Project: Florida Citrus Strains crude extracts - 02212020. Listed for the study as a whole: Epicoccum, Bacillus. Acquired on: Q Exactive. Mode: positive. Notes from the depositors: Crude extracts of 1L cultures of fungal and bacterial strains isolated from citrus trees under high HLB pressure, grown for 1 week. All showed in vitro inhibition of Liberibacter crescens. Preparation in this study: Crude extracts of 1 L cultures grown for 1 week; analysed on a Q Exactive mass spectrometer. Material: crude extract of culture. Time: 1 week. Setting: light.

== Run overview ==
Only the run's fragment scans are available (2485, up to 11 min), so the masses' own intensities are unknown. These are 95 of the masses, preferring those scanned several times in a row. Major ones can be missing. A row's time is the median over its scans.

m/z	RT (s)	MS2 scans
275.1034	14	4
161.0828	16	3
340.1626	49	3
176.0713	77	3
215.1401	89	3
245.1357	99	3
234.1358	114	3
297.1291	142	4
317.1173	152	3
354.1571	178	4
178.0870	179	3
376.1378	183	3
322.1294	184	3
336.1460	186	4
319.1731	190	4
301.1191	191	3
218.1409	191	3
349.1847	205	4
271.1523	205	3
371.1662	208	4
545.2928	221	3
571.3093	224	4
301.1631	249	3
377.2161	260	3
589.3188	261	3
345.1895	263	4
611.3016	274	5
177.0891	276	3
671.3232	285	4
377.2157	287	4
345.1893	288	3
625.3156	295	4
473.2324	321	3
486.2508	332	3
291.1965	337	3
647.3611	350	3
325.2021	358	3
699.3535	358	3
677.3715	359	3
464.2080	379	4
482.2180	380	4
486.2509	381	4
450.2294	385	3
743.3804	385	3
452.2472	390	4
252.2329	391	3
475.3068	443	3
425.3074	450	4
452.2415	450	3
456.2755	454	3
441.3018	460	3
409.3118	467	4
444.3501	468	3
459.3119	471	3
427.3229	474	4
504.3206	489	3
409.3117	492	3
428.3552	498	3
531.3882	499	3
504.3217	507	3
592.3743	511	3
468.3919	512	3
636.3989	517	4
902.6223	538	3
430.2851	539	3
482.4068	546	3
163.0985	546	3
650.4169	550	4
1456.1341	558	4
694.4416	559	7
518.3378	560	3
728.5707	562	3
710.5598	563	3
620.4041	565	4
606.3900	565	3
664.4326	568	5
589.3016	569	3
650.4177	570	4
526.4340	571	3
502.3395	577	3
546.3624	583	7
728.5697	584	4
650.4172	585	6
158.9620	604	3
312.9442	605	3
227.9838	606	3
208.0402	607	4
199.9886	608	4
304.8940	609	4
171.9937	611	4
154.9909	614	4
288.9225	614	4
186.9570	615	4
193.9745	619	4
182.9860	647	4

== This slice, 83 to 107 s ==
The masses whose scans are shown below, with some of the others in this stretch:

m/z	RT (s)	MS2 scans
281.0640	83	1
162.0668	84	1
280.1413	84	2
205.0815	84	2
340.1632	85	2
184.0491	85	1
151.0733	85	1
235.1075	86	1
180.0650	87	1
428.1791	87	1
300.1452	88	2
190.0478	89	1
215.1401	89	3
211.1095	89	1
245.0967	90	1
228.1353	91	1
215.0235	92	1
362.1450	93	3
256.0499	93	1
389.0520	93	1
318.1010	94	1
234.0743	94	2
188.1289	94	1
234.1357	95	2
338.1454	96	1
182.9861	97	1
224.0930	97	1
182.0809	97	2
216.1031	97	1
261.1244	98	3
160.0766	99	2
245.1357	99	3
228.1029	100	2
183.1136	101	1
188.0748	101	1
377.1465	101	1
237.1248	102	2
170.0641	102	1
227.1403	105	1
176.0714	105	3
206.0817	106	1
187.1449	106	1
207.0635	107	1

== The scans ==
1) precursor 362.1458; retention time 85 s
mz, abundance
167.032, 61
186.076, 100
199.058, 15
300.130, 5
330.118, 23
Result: Ion C14H21N5NaO5+, likely [M+Na]+ of C14H21N5O5; structure open. This ion alone may not settle the call.
Annotated peaks:
  330.118 = C13H17N5NaO4+ (loss of CH4O)
  199.058 = C7H12NaO5+ (loss of C7H9N5)
  186.076 = C7H9N5Na+ (loss of C7H12O5)
  167.032 = C6H8NaO4+ (loss of C8H13N5O)

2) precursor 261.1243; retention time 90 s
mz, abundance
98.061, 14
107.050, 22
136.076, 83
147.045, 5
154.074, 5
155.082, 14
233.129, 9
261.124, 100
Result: C14H16N2O3, [M+H]+: cyclo(tyrosyl-prolyl) or an isomer (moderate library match). O=C1NC(Cc2ccc(O)cc2)C(=O)N2CCCC12.
Annotated peaks:
  261.124 = precursor
  233.129 = C13H17N2O2+ (loss of CO)
  155.082 = C7H11N2O2+ (loss of C7H6O)
  147.045 = C9H7O2+ (loss of C5H10N2O)
  136.076 = C8H10NO+ (loss of C6H7NO2)
  107.050 = C7H7O+ (loss of C7H10N2O2)
  98.061 = C5H8NO+ (loss of C9H9NO2)

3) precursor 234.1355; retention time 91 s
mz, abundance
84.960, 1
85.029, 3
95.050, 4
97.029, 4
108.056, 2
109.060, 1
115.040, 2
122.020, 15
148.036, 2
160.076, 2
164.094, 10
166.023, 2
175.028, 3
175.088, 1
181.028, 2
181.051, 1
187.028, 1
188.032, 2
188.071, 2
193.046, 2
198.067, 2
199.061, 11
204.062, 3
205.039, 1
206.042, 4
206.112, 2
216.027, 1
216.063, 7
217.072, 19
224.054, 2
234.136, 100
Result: Tentative composition C11H16N5O+. A better scan would help confirm this.

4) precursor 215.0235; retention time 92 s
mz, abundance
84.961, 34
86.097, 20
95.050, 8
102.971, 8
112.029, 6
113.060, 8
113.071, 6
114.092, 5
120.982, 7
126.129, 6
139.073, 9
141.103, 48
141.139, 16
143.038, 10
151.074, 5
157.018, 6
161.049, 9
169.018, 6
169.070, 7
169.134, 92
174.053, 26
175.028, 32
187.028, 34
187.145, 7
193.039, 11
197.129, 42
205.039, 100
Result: Reads as metal adduct ion.

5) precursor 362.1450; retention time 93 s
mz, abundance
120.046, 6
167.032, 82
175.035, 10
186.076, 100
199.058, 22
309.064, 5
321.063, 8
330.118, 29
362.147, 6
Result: Ion C14H21N5NaO5+, likely [M+Na]+ of C14H21N5O5; structure open. This ion alone may not settle the call.
Annotated peaks:
  362.147 = precursor
  330.118 = C13H17N5NaO4+ (loss of CH4O)
  199.058 = C7H12NaO5+ (loss of C7H9N5)
  186.076 = C7H9N5Na+ (loss of C7H12O5)
  175.035 = C5H7N2O5+ (loss of C9H14N3Na)
  167.032 = C6H8NaO4+ (loss of C8H13N5O)
  120.046 = C7H6NO+

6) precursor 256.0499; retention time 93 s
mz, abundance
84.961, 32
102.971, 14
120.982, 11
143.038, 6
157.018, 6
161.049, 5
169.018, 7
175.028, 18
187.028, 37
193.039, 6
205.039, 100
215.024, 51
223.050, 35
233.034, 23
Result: Reads as metal adduct ion.

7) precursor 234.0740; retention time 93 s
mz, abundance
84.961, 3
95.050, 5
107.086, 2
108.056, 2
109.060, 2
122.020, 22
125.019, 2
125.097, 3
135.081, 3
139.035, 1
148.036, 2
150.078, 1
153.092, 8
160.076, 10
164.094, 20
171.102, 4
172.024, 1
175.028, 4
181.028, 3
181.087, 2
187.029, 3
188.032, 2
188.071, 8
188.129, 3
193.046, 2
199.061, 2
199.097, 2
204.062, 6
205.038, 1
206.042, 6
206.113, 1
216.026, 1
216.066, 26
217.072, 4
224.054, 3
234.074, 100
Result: Mass differences fit C2H4 to 206.042. Low-mass fragments fit 135.081 C9H11O+, 125.097 C8H13O+, 108.056 C5H6N3+, 107.086 C8H11+, 95.050 C6H7O+. Formula: undetermined. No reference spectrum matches.

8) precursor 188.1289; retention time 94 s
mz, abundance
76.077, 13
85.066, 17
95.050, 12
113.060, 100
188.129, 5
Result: Composition C9H18NO3+; not identified further.
Annotated peaks:
  188.129 = precursor
  113.060 = C6H9O2+ (loss of C3H9NO)
  95.050 = C6H7O+
  85.066 = C5H9O+ (loss of C4H9NO2)
  76.077 = C3H10NO+ (loss of C6H8O2)

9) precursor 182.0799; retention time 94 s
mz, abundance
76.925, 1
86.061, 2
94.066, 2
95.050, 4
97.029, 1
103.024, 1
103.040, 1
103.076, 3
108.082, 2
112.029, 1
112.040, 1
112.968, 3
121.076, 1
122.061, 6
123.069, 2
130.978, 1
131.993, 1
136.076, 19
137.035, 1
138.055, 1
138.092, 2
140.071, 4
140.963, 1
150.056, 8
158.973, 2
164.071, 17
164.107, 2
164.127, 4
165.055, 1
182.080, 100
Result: Low-mass fragments fit 140.071 C7H10NO2+, 137.035 C6H5N2O2+, 112.040 C5H6NO2+, 103.076 C5H11O2+, 103.040 C4H7O3+, 86.061 C4H8NO+. Formula: undetermined. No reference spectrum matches.

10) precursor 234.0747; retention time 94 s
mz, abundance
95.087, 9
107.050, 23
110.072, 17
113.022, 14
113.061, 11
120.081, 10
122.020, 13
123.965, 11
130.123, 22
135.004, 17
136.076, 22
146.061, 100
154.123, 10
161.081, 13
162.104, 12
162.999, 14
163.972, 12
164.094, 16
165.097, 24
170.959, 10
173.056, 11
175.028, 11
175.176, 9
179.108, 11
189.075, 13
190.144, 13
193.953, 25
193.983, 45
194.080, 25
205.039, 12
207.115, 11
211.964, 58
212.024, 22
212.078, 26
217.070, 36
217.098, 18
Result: Tentative composition C10H13NNaO4+. Some main peaks are unassigned, so the spectrum may be mixed.

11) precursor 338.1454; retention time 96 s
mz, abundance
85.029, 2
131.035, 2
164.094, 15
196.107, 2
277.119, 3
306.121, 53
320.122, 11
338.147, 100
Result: Mass differences fit CH4O to 306.121. Low-mass fragments fit 164.094 C7H10N5+. Formula: undetermined. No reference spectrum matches.

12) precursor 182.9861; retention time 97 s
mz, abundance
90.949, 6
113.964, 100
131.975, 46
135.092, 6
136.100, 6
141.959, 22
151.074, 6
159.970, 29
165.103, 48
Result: Likely iron adduct ion: FeC5H7N2O2+.

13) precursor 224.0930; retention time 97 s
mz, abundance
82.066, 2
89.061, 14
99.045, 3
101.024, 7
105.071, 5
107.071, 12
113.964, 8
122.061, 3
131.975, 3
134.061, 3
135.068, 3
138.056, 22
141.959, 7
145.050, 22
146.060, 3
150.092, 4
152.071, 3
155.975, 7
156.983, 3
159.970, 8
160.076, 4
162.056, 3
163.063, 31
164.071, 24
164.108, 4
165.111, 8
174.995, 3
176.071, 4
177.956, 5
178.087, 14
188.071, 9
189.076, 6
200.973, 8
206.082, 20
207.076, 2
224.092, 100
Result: Composition C11H14NO4+; not identified further.
Annotated peaks:
  224.092 = precursor
  206.082 = C11H12NO3+ (loss of H2O)
  188.071 = C11H10NO2+ (loss of 2 H2O)
  178.087 = C10H12NO2+ (loss of CH2O2)
  176.071 = C10H10NO2+ (loss of CH4O2)
  164.071 = C9H10NO2+ (loss of C2H4O2)
  163.063 = C9H9NO2+•
  162.056 = C9H8NO2+ (loss of C2H6O2)
  160.076 = C10H10NO+ (loss of CH2O2 + H2O)
  152.071 = C8H10NO2+ (loss of C3H4O2)
  150.092 = C9H12NO+ (loss of C2H2O3)
  146.060 = C9H8NO+ (loss of C2H6O3)
  145.050 = C6H9O4+ (loss of C5H5N)
  138.056 = C7H8NO2+ (loss of C4H6O2)
  135.068 = C8H9NO+•
  134.061 = C8H8NO+ (loss of C3H6O3)
  122.061 = C7H8NO+ (loss of C4H6O3)
  105.071 = C8H9+ (loss of C3H5NO4)
  101.024 = C4H5O3+ (loss of C7H9NO)
  99.045 = C5H7O2+ (loss of C6H7NO2)
  89.061 = C4H9O2+ (loss of C7H5NO2)
  82.066 = C5H8N+ (loss of C6H6O4)

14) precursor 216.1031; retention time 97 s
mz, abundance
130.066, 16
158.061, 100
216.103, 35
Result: Ion C13H14NO2+, likely [M+H]+ of C13H13NO2; structure open.
Annotated peaks:
  216.103 = precursor
  158.061 = C10H8NO+ (loss of C3H6O)
  130.066 = C9H8N+ (loss of C4H6O2)

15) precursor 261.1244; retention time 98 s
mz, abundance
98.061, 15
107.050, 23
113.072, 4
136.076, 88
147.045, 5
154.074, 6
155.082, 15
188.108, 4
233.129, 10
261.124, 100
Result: Tentative: cyclo(tyrosyl-prolyl) (C14H16N2O3, [M+H]+), C1(=O)C(Cc2ccc(O)cc2)NC(=O)C2CCCN12, or a close isomer.
Annotated peaks:
  261.124 = precursor
  233.129 = C13H17N2O2+ (loss of CO)
  188.108 = C12H14NO+ (loss of C2H3NO2)
  155.082 = C7H11N2O2+ (loss of C7H6O)
  147.045 = C9H7O2+ (loss of C5H10N2O)
  136.076 = C8H10NO+ (loss of C6H7NO2)
  113.072 = C5H9N2O+ (loss of C9H8O2)
  107.050 = C7H7O+ (loss of C7H10N2O2)
  98.061 = C5H8NO+ (loss of C9H9NO2)

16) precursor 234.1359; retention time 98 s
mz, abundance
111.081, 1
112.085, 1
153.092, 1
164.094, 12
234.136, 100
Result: Ion C11H16N5O+, likely [M+H]+ of C11H15N5O; structure open.
Annotated peaks:
  234.136 = precursor
  164.094 = C7H10N5+ (loss of C4H6O)
  111.081 = C7H11O+ (loss of C4H5N5)

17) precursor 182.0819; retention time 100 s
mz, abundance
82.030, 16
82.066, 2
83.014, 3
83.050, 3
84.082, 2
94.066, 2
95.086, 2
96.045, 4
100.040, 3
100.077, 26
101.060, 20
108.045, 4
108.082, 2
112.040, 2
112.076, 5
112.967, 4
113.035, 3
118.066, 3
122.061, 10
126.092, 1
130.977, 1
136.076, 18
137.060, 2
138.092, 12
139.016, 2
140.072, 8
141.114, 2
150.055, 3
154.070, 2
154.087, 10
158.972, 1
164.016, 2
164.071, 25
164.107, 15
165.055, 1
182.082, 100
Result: Composition C9H12NO3+; not identified further.
Possible structures for C9H13NO4 [M+H-H2O]+ (probability):
  0.12 O=CC=CC(=O)NCCCCC(=O)O (in silico)
  0.03 5-(2-hydroxy-5-oxo-2H-pyrrol-1-yl)pentanoic acid, O=C(O)CCCCN1C(=O)C=CC1O
  0.85 other
Annotated peaks:
  182.082 = precursor
  165.055 = C9H9O3+ (loss of NH3)
  164.071 = C9H10NO2+ (loss of H2O)
  154.087 = C8H12NO2+ (loss of CO)
  150.055 = C8H8NO2+ (loss of CH4O)
  140.072 = C7H10NO2+ (loss of C2H2O)
  138.092 = C8H12NO+ (loss of CO2)
  137.060 = C8H9O2+ (loss of CH3NO)
  136.076 = C8H10NO+ (loss of CH2O2)
  126.092 = C7H12NO+ (loss of C2O2)
  122.061 = C7H8NO+ (loss of C2H4O2)
  118.066 = C8H8N+ (loss of CH2O2 + H2O)
  112.076 = C6H10NO+ (loss of C3H2O2)
  112.040 = C5H6NO2+ (loss of C4H6O)
  108.082 = C7H10N+ (loss of C2H2O3)
  108.045 = C6H6NO+ (loss of C3H6O2)
  101.060 = C5H9O2+ (loss of C4H3NO)
  100.077 = C5H10NO+ (loss of C4H2O2)
  100.040 = C4H6NO2+ (loss of C5H6O)
  96.045 = C5H6NO+ (loss of C4H6O2)
  95.086 = C7H11+ (loss of C2HNO3)
  94.066 = C6H8N+ (loss of C3H4O3)
  84.082 = C5H10N+ (loss of C4H2O3)
  83.050 = C5H7O+ (loss of C4H5NO2)
  83.014 = C4H3O2+ (loss of C5H9NO)
  82.066 = C5H8N+ (loss of C4H4O3)
  82.030 = C4H4NO+ (loss of C5H8O2)

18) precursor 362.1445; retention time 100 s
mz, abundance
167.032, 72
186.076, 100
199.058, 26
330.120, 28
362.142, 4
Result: Ion C14H21N5NaO5+, likely [M+Na]+ of C14H21N5O5; structure open. This ion alone may not settle the call.
Annotated peaks:
  362.142 = precursor
  330.120 = C13H17N5NaO4+ (loss of CH4O)
  199.058 = C7H12NaO5+ (loss of C7H9N5)
  186.076 = C7H9N5Na+ (loss of C7H12O5)
  167.032 = C6H8NaO4+ (loss of C8H13N5O)

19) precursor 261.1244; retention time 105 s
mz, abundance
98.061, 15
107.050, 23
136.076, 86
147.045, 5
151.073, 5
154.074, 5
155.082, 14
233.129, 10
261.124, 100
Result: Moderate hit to cyclo(tyrosyl-prolyl), O=C1NC(Cc2ccc(O)cc2)C(=O)N2CCCC12; C14H16N2O3 as [M+H]+. The formula is firmer than the structure.
Annotated peaks:
  261.124 = precursor
  233.129 = C13H17N2O2+ (loss of CO)
  155.082 = C7H11N2O2+ (loss of C7H6O)
  147.045 = C9H7O2+ (loss of C5H10N2O)
  136.076 = C8H10NO+ (loss of C6H7NO2)
  107.050 = C7H7O+ (loss of C7H10N2O2)
  98.061 = C5H8NO+ (loss of C9H9NO2)

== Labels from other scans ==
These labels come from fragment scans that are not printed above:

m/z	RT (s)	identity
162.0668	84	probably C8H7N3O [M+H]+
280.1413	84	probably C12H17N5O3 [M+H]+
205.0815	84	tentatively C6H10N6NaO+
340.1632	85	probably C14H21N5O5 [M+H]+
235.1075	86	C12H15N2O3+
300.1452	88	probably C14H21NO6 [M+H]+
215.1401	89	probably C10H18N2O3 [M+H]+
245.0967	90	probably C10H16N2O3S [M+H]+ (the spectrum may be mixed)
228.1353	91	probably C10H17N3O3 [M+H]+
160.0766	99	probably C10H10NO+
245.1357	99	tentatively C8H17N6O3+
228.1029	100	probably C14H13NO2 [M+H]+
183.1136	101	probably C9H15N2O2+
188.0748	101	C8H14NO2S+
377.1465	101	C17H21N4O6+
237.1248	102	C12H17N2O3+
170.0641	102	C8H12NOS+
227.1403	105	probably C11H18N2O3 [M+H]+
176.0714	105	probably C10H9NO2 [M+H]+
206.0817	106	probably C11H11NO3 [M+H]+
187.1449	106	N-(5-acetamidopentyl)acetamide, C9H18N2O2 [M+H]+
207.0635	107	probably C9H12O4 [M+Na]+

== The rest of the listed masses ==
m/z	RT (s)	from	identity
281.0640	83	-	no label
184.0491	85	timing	probably [M+Na]+ of the molecule that gives 162.0668 (C8H7N3O)
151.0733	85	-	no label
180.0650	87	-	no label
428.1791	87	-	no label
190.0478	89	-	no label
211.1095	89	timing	probably [M+H-NH3]+ of the molecule that gives 228.1353 (C10H17N3O3)
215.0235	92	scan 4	probably a metal adduct ion
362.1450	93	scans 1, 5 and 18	probably C14H21N5O5 [M+Na]+
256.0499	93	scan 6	probably a metal adduct ion
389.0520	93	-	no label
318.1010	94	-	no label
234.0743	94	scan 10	tentatively C10H13NNaO4+ (the spectrum may be mixed)
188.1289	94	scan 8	C9H18NO3+
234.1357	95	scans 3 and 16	probably C11H15N5O [M+H]+
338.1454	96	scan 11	no label
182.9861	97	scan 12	probably an iron adduct ion
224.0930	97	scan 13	C11H14NO4+
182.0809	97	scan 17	C9H12NO3+
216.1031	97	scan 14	probably C13H13NO2 [M+H]+
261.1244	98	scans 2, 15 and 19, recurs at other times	tentatively cyclo(tyrosyl-prolyl) or an isomer, C14H16N2O3 [M+H]+ (perhaps background, or a peak's tail)

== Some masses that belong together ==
- At 84 s, 2 masses probably come from one molecule, C8H7N3O: 162.0668 [M+H]+ and 184.0491 [M+Na]+.
- At 91 s, 2 masses probably come from one molecule, C10H17N3O3: 228.1353 [M+H]+ and 211.1095 [M+H-NH3]+.